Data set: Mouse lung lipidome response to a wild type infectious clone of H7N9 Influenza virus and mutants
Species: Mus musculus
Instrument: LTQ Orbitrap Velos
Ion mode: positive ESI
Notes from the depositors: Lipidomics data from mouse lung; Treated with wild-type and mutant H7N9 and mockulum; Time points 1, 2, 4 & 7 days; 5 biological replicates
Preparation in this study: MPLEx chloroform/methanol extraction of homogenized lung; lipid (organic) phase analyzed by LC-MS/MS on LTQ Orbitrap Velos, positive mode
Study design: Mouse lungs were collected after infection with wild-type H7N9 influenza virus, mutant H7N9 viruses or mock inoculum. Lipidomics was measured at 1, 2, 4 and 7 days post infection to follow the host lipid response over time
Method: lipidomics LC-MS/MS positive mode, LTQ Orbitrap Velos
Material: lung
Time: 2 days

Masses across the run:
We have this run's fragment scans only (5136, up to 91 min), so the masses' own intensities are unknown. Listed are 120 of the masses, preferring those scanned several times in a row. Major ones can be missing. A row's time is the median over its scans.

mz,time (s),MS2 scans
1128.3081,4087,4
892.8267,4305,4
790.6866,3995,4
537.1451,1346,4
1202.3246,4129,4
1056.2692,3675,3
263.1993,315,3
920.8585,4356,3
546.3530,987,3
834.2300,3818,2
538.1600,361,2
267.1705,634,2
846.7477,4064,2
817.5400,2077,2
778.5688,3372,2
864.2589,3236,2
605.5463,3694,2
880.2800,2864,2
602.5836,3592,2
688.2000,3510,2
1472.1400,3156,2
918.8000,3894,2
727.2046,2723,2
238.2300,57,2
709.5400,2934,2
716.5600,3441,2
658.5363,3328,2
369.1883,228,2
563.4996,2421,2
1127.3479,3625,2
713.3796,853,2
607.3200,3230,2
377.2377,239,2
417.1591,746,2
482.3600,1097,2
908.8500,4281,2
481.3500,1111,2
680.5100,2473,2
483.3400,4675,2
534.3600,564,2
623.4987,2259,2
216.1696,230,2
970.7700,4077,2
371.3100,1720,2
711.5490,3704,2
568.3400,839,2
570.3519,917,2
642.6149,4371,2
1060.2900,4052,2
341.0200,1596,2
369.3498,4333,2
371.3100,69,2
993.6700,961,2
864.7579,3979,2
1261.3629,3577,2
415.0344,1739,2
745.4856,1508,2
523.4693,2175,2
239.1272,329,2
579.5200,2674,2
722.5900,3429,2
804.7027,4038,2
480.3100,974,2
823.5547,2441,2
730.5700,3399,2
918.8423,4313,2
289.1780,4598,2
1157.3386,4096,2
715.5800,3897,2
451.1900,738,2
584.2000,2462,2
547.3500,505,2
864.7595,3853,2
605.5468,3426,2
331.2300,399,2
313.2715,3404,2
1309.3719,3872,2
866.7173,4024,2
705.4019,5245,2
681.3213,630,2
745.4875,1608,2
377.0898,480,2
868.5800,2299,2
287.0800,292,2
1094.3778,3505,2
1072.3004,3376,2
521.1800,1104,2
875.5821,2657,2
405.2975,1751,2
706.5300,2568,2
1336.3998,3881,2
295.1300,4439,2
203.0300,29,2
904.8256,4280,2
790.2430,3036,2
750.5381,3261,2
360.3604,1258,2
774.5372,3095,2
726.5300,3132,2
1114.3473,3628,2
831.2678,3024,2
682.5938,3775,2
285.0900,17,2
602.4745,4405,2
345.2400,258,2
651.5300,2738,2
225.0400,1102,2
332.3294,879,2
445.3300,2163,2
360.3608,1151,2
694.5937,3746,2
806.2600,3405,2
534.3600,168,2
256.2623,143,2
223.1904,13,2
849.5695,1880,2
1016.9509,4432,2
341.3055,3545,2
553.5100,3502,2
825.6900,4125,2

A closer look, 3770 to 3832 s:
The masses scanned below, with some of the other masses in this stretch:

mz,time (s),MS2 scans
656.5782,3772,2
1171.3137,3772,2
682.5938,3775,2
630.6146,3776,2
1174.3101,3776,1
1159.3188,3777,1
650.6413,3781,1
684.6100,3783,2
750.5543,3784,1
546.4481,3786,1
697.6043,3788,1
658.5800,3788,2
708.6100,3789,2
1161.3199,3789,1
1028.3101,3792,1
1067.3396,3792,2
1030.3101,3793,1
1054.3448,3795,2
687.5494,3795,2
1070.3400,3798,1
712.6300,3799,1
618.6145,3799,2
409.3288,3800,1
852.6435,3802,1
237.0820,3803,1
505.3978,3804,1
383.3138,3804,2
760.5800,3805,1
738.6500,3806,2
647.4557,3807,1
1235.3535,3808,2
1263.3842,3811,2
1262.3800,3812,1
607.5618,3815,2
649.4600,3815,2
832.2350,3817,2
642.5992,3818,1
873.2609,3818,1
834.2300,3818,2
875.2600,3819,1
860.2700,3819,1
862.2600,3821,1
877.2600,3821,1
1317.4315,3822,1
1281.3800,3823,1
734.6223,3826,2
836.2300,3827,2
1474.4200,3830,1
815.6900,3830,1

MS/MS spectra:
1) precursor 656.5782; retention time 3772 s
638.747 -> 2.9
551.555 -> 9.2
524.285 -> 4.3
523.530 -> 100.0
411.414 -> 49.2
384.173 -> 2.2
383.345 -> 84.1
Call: Tentative composition C39H78NO6+. Some main peaks are unassigned, so the spectrum may be mixed.

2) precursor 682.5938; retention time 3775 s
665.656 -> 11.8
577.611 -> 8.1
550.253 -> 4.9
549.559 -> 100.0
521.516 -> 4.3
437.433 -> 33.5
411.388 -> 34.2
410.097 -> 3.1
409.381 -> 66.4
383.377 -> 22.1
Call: The ion is C41H80NO6+. A better scan would help confirm this.

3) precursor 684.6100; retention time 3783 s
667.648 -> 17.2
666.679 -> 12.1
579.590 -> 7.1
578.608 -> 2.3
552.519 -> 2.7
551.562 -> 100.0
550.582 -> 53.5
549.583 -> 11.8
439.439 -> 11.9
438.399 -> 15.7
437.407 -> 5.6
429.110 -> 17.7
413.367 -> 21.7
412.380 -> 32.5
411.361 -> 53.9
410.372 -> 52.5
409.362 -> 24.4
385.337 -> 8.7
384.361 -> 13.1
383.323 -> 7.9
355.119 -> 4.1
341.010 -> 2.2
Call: Tentative composition C41H82NO6+.

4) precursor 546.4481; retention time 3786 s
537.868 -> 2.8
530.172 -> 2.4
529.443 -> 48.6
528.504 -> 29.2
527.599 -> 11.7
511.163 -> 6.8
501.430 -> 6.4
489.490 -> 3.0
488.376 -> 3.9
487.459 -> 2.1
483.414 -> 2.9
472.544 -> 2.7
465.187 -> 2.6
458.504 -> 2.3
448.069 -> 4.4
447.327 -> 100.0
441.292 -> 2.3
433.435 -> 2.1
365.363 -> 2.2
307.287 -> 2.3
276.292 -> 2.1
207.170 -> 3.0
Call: Tentative composition C34H60NO4+. A better scan would help confirm this. Some main peaks are unassigned, so the spectrum may be mixed.

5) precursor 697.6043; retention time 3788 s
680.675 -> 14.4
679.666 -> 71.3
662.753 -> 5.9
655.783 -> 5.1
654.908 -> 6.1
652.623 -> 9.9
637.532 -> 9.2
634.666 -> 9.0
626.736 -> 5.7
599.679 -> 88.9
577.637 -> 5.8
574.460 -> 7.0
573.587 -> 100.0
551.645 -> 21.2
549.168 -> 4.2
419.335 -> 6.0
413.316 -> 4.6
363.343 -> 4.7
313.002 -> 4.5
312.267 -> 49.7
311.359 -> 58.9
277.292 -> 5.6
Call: Tentative composition C41H81N2O6+. Another ion of the same compound would help confirm this.

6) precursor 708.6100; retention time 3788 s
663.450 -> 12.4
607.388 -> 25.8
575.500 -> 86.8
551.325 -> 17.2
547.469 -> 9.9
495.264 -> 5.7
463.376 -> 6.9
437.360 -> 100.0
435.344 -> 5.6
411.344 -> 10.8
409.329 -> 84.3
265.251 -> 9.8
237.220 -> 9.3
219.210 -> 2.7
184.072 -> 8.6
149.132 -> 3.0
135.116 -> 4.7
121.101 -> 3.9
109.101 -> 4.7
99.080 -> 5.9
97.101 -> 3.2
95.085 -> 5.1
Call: Peaks explained: 575.500 C37H67O4+, 547.469 C35H63O4+, 437.360 C27H49O4+, 411.344 C25H47O4+, 409.329 C25H45O4+, 265.251 C18H33O+. Level 3: TG 40:2 | C43H78O6 | [M+NH4]+.

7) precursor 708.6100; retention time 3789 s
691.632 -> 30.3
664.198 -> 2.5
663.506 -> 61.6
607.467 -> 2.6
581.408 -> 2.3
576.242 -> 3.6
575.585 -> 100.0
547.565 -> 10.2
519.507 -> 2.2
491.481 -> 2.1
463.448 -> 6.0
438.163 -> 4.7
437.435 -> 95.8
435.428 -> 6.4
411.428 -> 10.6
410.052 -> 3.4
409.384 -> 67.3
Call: The ion is C43H82NO6+. A better scan would help confirm this.

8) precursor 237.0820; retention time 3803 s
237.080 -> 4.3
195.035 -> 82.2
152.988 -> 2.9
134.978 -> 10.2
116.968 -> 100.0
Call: Reads as inorganic or metal-containing ion. Confidence 0.93.

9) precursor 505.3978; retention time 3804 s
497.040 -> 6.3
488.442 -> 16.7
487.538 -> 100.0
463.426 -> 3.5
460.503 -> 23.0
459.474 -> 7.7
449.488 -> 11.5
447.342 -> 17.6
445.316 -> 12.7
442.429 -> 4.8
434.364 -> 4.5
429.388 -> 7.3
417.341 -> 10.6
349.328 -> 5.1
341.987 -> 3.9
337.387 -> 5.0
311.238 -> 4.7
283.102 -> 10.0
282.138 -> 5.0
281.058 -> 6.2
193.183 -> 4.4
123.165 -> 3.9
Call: Reads as siloxane background ion. A better scan would help confirm this. Confidence 0.91.

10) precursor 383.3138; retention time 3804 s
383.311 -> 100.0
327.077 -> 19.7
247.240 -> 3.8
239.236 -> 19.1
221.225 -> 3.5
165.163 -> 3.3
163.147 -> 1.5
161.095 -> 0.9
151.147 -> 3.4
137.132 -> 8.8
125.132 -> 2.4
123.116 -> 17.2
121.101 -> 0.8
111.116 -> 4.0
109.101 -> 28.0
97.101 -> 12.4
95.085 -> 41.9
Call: By mass alone: 137.132 C10H17+, 123.116 C9H15+, 109.101 C8H13+, 97.101 C7H13+, 95.085 C7H11+. No confident formula. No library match.

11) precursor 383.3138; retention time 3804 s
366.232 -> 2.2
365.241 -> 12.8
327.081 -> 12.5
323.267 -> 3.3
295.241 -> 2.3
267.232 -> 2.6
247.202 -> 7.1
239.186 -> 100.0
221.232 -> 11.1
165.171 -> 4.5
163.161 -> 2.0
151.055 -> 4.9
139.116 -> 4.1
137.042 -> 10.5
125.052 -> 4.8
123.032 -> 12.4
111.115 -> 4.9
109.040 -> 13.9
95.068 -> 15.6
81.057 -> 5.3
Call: The ion is C23H43O4+. A better scan would help confirm this. Some main peaks are unassigned, so the spectrum may be mixed.

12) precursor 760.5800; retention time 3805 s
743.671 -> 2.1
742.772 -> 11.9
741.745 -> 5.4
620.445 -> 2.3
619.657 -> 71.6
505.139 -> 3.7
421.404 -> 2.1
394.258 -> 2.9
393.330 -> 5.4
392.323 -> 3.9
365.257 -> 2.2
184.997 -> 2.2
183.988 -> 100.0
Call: Tentative composition C42H83NO8P+. A better scan would help confirm this.

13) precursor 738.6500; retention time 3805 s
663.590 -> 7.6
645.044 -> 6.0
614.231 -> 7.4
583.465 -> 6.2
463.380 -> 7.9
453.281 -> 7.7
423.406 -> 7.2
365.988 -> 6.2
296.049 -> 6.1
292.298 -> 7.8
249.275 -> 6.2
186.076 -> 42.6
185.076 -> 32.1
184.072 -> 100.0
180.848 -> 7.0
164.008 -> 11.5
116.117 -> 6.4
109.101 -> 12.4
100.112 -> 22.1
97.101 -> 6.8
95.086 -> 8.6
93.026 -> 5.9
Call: By mass alone: 116.117 C5H14N3+, 109.101 C8H13+, 100.112 C6H14N+, 97.101 C7H13+, 95.086 C7H11+. No confident formula. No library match.

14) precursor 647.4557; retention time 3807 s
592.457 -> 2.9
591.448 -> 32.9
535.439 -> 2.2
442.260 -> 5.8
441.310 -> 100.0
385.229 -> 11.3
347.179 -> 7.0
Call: The ion is C42H64O3P+. A better scan would help confirm this.

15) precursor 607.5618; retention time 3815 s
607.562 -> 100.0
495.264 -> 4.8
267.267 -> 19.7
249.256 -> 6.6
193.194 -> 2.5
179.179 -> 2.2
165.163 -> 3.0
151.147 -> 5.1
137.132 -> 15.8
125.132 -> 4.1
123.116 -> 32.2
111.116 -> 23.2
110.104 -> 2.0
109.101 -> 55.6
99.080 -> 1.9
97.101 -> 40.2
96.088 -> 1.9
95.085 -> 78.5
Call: Assigned ions: 267.267 C18H35O+, 123.116 C9H15+, 111.116 C8H15+, 109.101 C8H13+, 97.101 C7H13+, 95.085 C7H11+. The ion is C39H75O4+. Confidence 1.00. Class: Glycerolipids.

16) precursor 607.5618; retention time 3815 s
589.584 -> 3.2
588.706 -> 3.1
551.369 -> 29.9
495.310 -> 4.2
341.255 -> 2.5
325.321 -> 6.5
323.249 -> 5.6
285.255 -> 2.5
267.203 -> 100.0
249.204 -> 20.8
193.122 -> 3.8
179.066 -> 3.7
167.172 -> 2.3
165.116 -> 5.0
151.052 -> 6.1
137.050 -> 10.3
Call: The ion is C39H75O4+. A better scan would help confirm this.

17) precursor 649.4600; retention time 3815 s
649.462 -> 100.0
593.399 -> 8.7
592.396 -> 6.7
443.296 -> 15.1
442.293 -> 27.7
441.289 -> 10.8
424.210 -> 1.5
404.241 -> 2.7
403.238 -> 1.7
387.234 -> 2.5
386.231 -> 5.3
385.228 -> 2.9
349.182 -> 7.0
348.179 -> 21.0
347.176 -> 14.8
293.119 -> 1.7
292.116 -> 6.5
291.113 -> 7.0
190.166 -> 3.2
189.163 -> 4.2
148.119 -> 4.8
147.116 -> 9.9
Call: Precursor loses C4H8 to 593.399. By mass alone: 147.116 C11H15+. No confident formula. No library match.

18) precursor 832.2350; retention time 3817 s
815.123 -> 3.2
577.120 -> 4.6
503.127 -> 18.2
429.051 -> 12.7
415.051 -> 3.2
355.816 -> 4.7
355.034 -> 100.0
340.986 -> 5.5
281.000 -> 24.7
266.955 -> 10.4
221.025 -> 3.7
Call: Reads as siloxane background ion. A better scan would help confirm this. Confidence 0.93.

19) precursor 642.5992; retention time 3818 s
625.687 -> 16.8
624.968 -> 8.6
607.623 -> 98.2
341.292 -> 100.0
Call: The ion is C39H80NO5+. Some main peaks are unassigned, so the spectrum may be mixed.

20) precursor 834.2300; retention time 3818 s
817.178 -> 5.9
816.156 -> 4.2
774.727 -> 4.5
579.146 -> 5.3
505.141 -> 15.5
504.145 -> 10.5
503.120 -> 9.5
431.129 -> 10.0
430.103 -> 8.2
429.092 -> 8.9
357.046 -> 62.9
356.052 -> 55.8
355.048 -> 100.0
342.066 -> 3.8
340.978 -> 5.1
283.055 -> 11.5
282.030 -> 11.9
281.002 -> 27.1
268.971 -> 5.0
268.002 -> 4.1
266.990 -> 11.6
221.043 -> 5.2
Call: Reads as siloxane background ion. A better scan would help confirm this. Confidence 0.93.

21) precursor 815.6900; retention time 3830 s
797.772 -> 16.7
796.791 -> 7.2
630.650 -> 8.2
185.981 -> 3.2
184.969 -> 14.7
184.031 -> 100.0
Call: Probably SM 42:1;O2, C47H95N2O6P, as [M+H]+. Confidence 0.80.

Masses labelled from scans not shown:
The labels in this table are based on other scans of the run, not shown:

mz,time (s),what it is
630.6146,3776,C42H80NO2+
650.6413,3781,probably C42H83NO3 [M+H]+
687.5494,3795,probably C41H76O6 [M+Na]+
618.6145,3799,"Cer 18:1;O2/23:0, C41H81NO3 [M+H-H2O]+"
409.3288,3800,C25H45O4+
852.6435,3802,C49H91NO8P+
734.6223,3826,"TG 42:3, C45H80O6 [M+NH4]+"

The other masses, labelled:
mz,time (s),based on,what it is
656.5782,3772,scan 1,tentatively C39H78NO6+ (the spectrum may be mixed)
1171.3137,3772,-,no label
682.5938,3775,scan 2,probably C41H80NO6+
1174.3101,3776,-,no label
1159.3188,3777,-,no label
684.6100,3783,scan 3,tentatively C41H82NO6+
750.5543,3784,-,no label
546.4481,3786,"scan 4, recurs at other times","tentatively C34H60NO4+ (the spectrum may be mixed) (perhaps background, or a peak's tail)"
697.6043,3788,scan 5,tentatively C41H81N2O6+
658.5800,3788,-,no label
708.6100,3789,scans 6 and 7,"TG 40:2, C43H78O6 [M+NH4]+"
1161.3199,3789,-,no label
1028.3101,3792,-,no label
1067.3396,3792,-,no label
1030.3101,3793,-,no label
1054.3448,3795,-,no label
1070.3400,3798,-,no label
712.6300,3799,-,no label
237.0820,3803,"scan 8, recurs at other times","probably an inorganic or metal-containing ion (perhaps background, or a peak's tail)"
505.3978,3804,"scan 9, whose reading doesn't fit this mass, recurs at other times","no label (perhaps background, or a peak's tail)"
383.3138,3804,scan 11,probably C23H43O4+ (the spectrum may be mixed)
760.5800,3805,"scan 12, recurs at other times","tentatively C42H83NO8P+ (perhaps background, or a peak's tail)"
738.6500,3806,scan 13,no label
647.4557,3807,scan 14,probably C42H64O3P+
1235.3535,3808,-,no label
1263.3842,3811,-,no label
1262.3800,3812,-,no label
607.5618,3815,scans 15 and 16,C39H75O4+
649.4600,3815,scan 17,no label
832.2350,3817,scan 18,probably a siloxane background ion
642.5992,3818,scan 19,probably C39H80NO5+ (the spectrum may be mixed)
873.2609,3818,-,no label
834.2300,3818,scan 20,probably a siloxane background ion
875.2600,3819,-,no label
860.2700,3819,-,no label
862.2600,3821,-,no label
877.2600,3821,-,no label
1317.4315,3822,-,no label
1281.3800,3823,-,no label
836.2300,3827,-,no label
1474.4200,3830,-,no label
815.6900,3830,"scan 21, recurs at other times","likely SM 42:1;O2, C47H95N2O6P [M+H]+ (perhaps background, or a peak's tail)"